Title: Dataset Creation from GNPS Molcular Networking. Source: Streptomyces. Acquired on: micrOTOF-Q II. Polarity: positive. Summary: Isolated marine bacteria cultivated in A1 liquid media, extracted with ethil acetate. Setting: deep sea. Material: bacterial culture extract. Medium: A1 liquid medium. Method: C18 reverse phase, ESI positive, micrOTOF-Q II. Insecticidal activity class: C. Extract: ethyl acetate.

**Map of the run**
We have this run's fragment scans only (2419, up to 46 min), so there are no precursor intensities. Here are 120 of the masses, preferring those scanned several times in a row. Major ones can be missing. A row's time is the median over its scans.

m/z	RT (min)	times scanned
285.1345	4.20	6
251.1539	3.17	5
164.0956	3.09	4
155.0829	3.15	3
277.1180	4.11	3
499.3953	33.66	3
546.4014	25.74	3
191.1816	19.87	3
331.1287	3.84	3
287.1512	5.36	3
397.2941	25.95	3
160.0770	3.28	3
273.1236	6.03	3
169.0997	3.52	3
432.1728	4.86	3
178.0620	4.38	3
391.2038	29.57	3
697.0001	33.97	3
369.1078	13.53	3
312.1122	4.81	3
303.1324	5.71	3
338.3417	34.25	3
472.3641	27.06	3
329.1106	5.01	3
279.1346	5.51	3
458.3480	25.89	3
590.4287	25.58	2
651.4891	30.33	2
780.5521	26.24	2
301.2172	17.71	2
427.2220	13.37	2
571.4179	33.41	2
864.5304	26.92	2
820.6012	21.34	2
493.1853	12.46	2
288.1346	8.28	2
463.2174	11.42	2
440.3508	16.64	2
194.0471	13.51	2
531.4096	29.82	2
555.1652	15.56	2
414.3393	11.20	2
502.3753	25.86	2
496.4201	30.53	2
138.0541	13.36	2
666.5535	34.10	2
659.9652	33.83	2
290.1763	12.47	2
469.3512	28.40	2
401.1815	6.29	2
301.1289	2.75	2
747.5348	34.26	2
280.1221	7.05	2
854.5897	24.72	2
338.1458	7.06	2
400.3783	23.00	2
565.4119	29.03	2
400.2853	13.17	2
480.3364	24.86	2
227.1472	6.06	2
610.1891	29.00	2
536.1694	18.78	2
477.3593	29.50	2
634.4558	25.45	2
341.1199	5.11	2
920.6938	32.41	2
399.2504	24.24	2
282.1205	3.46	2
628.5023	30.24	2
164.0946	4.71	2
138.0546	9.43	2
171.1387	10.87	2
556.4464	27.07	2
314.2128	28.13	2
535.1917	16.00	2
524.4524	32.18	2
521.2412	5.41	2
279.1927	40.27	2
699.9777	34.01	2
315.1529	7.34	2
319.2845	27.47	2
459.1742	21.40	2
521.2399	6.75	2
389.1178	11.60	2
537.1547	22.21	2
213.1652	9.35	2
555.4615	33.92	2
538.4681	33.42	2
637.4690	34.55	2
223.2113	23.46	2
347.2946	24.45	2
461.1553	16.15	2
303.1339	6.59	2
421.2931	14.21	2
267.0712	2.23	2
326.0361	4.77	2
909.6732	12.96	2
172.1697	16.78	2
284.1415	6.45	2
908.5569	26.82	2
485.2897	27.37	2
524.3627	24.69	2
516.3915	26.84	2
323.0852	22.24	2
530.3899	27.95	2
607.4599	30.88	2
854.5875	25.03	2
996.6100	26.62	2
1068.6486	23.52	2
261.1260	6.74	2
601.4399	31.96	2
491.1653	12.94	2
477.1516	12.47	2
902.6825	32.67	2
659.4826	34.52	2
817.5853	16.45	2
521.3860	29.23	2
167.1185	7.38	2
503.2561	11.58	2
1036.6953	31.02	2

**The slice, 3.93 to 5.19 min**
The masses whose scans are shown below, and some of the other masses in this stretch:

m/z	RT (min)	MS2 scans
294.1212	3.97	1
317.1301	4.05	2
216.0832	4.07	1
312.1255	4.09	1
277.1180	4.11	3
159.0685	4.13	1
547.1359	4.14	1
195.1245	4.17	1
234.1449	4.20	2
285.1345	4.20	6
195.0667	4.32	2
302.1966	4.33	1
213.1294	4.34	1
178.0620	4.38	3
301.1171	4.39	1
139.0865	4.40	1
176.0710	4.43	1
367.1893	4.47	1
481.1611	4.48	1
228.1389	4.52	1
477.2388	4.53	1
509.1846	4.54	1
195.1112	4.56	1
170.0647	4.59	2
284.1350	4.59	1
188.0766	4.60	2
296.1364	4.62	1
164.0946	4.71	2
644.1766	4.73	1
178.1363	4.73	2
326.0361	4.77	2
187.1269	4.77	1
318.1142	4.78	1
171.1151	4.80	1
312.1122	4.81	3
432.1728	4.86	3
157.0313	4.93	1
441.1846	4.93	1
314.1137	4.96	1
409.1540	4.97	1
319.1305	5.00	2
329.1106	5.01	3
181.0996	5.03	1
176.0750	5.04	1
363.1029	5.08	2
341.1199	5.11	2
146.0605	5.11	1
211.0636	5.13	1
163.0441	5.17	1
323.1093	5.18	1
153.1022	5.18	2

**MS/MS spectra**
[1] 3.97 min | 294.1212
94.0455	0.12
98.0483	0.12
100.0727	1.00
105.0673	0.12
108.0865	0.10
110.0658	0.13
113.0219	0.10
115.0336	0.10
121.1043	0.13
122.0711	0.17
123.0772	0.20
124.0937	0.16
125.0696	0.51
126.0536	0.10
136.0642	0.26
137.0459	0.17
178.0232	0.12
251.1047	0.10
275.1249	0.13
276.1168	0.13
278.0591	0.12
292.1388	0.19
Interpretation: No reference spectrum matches. Formula: undetermined.

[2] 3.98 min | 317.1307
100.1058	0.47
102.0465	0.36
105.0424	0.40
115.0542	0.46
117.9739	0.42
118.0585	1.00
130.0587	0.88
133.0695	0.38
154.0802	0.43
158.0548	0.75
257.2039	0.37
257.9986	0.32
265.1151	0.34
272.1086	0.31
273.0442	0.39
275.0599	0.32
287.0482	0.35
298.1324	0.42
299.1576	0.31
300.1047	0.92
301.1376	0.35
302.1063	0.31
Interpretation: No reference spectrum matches. Formula: undetermined. Losses from the precursor: NH3 to 300.1047, CH3NO to 272.1086.

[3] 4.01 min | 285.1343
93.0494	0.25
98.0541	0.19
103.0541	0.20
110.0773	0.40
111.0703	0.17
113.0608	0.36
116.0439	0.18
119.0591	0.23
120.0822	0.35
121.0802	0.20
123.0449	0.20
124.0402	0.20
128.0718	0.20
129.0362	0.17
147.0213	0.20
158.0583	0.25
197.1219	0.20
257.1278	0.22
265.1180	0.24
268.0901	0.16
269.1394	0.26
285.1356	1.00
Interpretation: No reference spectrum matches. Formula: undetermined. Fragments with one fitting formula: 128.0718 C6H10NO2+, 113.0608 C6H9O2+.

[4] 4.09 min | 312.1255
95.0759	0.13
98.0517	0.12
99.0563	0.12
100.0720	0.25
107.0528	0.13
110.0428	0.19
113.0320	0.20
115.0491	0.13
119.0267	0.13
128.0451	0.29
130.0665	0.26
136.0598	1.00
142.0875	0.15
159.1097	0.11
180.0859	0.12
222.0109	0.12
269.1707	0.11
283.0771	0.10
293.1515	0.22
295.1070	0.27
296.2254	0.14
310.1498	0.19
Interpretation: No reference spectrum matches. Formula: undetermined. Fragments with one fitting formula: 142.0875 C7H12NO2+, 99.0563 C4H7N2O+.

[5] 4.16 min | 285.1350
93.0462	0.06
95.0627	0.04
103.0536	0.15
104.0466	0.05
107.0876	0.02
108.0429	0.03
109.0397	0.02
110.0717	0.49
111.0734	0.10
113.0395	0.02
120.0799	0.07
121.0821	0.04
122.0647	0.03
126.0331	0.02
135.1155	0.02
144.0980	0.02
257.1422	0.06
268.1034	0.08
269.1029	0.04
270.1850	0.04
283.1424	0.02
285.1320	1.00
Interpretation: Ion formula probably C15H17N4O2+. Class: Carboxylic acids and derivatives. This scan alone may not settle the call.
Candidates, with the chance of each:
- Phe-his, NC(Cc1ccccc1)C(=O)NC(Cc1cnc[nH]1)C(=O)O as [M+H-H2O]+, p=0.24
- CYCLO(-HIS-PHE), O=C1NC(Cc2cnc[nH]2)C(=O)NC1Cc1ccccc1 as [M+H]+, p=0.23
- not listed, p=0.53
Assigned peaks:
- 93.0462 = C5H5N2+
- 103.0536 = C8H7+
- 108.0429 = C6H6NO+
- 109.0397 = C5H5N2O+
- 110.0717 = C5H8N3+
- 113.0395 = C9H5+
- 120.0799 = C8H10N+
- 269.1029 = C14H13N4O2+ (CH4 lost)
- 285.1320 = C15H17N4O2+ (precursor)

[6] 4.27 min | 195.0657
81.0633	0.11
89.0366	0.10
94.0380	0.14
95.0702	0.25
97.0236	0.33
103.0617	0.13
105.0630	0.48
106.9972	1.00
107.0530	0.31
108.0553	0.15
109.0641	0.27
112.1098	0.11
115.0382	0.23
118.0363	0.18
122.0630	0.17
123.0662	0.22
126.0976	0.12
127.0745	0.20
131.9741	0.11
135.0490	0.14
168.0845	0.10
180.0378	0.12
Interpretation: Ion formula probably C10H11O4+. Some main peaks are unassigned, so the spectrum may be mixed.

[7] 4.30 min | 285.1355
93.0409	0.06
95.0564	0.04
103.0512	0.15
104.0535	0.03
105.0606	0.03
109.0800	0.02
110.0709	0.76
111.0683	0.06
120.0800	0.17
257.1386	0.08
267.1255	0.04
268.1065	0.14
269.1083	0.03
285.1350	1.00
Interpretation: Ion formula probably C15H17N4O2+. Class: Carboxylic acids and derivatives.
Assigned peaks:
- 103.0512 = C3H7N2O2+
- 110.0709 = C5H8N3+
- 120.0800 = C8H10N+
- 257.1386 = C14H17N4O+ (CO lost)
- 267.1255 = C15H15N4O+ (H2O lost)
- 268.1065 = C15H14N3O2+ (NH3 lost)
- 285.1350 = C15H17N4O2+ (precursor)

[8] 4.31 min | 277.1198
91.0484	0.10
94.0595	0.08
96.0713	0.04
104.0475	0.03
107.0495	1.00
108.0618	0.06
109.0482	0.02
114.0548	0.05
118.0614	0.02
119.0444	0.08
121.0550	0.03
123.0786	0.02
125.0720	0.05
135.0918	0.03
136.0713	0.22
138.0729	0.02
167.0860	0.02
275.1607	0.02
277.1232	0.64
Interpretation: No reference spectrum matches. Candidate ion formulas, none certain: C14H17N2O4+, score 0.23. Fragments with one fitting formula: 125.0720 C6H9N2O+.

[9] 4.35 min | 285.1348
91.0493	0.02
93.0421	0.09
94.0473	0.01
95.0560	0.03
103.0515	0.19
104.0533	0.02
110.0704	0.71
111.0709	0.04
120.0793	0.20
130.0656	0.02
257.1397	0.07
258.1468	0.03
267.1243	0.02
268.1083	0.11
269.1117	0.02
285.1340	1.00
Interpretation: Ion formula probably C15H17N4O2+. Class: Carboxylic acids and derivatives.
Assigned peaks:
- 103.0515 = C3H7N2O2+
- 110.0704 = C5H8N3+
- 120.0793 = C8H10N+
- 257.1397 = C14H17N4O+ (CO lost)
- 268.1083 = C15H14N3O2+ (NH3 lost)
- 285.1340 = C15H17N4O2+ (precursor)

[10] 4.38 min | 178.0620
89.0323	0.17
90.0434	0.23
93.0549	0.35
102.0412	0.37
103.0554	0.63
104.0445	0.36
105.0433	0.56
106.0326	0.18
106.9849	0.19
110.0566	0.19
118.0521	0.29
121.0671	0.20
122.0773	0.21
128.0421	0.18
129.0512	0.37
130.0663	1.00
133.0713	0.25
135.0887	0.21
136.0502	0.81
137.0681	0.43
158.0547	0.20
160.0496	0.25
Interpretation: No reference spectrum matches. Formula: undetermined. Losses from the precursor: H2O to 160.0496, HF to 158.0547, C2H2O to 136.0502.

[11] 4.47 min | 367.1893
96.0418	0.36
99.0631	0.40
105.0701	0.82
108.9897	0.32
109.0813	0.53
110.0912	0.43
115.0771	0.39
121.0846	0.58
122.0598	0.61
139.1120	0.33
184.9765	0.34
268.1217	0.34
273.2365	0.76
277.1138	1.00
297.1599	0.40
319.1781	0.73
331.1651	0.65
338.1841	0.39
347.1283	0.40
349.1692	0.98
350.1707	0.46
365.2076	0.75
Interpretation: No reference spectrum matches. Formula: undetermined. Losses from the precursor: 2 H2O to 331.1651. Fragments with one fitting formula: 121.0846 C5H13O3+.

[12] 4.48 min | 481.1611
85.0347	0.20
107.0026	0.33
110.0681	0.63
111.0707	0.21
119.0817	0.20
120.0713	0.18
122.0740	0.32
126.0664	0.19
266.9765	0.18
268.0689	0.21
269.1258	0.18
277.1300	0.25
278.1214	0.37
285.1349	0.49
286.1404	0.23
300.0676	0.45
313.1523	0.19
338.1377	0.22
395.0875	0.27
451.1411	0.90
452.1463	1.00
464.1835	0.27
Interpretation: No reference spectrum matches. Formula: undetermined.

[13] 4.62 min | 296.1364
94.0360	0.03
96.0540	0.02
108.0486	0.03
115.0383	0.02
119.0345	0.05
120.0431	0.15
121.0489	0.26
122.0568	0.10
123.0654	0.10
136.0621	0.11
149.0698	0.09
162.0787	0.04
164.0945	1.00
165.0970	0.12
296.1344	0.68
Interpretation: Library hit: N6,N6-Dimethyladenosine; C12H17N5O4; [M+H]+; CN(C)c1ncnc2c1ncn2C1OC(CO)C(O)C1O.
Assigned peaks:
- 96.0540 = C4H6N3+
- 120.0431 = C7H6NO+
- 149.0698 = C8H9N2O+
- 296.1344 = C12H18N5O4+ (precursor)

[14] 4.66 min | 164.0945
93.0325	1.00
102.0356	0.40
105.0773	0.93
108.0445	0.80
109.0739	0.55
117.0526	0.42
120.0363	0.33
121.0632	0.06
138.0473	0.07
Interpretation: Ion formula probably C7H10N5+. May be an in-source fragment.

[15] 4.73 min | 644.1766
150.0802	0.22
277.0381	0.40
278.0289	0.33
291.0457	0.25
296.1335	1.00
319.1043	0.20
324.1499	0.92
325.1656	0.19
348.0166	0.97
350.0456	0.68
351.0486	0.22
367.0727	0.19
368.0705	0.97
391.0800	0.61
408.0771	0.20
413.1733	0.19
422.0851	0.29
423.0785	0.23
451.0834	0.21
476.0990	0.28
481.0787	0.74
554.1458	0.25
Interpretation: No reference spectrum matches. Candidate ion formulas, none certain: C34H30NO12+, score 0.13.

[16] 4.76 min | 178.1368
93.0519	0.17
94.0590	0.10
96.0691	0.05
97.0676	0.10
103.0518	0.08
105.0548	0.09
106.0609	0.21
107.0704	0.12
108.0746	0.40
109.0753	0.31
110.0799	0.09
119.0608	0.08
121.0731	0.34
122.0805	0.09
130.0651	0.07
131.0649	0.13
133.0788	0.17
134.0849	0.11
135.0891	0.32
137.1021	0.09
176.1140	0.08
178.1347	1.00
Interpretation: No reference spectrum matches. Formula: undetermined. Losses from the precursor: C2H7N to 133.0788.

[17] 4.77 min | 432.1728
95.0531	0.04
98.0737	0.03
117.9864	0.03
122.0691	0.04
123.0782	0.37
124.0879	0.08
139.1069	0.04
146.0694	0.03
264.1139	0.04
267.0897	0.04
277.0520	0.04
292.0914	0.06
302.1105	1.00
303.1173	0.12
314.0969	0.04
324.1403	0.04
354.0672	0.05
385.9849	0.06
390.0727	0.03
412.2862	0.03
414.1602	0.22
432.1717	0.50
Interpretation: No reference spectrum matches. Candidate ion formulas, none certain: C22H24F2N3O4+, score 0.29; C19H27N3NaO7+, score 0.13. Losses from the precursor: H2O to 414.1602.

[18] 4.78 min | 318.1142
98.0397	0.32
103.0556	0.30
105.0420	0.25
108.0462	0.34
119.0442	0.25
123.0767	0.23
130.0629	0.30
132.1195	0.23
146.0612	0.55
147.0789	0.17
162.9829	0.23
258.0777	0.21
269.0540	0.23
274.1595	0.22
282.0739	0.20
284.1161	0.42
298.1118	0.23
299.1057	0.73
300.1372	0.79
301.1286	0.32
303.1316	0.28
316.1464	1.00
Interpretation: Ion formula probably C12H17N5NaO4+. This ion alone may not settle the call.

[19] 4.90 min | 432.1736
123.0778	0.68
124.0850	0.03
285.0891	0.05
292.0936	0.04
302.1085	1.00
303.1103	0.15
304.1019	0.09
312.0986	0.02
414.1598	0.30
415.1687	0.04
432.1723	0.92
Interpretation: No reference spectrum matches. Candidate ion formulas, none certain: C19H27N3NaO7+, score 0.09. Losses from the precursor: H2O to 414.1598.

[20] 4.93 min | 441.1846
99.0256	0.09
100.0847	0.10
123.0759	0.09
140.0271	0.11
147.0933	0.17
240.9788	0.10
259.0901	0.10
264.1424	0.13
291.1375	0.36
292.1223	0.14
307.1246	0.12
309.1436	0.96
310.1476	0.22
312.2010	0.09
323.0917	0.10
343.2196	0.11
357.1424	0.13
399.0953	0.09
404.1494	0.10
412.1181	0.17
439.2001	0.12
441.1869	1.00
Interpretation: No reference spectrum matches. Formula: undetermined. Losses from the precursor: C5H8O4 to 309.1436. Fragments with one fitting formula: 100.0847 C4H10N3+.

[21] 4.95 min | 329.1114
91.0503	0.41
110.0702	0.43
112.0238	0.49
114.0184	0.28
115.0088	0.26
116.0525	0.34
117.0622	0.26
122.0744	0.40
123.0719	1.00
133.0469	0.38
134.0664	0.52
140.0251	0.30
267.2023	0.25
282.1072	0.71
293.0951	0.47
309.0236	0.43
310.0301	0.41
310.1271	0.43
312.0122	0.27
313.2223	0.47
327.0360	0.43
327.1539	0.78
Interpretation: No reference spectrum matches. Formula: undetermined. Fragments with one fitting formula: 114.0184 C4H4NO3+.

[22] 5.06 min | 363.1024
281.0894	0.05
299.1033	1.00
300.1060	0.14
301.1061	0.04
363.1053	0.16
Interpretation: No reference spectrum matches. Candidate ion formulas, none certain: C17H19N2O5S+, score 0.18.

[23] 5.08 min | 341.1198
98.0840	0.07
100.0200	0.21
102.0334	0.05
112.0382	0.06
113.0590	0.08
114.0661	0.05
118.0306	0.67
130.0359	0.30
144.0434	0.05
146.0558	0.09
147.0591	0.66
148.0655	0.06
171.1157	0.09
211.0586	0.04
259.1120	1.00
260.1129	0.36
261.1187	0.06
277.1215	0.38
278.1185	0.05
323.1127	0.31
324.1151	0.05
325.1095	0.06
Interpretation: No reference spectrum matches. Candidate ion formulas, none certain: C15H21N2O5S+, score 0.08.

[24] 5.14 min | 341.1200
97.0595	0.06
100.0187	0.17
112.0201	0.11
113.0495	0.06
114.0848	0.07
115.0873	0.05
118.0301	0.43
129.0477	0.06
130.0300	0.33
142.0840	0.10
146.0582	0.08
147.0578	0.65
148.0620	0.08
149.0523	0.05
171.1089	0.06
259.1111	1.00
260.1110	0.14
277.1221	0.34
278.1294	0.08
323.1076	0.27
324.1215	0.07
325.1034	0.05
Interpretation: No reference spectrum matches. Formula: undetermined. Losses from the precursor: H2O to 323.1076. Fragments with one fitting formula: 115.0873 C5H11N2O+.

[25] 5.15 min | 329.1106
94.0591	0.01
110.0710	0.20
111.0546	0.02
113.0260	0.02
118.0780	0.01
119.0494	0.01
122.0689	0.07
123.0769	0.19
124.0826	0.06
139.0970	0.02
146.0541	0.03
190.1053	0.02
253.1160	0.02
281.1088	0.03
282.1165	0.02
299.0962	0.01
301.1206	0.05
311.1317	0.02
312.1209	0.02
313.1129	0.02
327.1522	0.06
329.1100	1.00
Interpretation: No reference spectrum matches. Candidate ion formulas, none certain: C12H17N4O7+, score 0.10.

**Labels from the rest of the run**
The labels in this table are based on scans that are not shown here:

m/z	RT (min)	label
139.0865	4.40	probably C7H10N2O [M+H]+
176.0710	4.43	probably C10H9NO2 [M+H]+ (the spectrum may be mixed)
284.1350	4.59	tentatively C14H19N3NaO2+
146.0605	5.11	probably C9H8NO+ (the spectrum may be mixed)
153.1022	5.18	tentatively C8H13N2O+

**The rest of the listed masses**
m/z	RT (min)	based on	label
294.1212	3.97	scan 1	unlabelled
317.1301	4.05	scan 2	unlabelled
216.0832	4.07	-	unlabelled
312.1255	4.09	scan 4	unlabelled
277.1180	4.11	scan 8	unlabelled
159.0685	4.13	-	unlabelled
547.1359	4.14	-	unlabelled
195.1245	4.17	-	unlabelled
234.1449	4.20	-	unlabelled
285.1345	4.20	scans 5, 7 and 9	tentatively C15H17N4O2+
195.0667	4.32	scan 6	tentatively C10H11O4+ (the spectrum may be mixed)
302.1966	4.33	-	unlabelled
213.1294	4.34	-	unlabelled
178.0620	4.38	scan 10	unlabelled
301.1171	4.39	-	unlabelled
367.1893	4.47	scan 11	unlabelled
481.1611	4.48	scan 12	unlabelled
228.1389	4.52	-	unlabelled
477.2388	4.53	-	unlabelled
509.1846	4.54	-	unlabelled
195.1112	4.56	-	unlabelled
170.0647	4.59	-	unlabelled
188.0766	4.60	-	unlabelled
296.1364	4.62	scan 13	putatively N6,N6-Dimethyladenosine, C12H17N5O4 [M+H]+
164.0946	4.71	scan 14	tentatively C7H10N5+
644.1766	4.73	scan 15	unlabelled
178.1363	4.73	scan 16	unlabelled
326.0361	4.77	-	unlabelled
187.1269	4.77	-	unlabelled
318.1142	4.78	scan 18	tentatively C12H17N5NaO4+
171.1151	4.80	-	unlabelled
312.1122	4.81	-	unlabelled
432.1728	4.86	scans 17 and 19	unlabelled
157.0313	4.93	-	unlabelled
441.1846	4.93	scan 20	unlabelled
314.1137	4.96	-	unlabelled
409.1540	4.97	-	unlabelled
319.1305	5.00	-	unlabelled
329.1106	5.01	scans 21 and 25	unlabelled
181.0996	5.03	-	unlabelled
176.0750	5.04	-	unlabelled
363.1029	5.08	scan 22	unlabelled
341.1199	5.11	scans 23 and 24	unlabelled
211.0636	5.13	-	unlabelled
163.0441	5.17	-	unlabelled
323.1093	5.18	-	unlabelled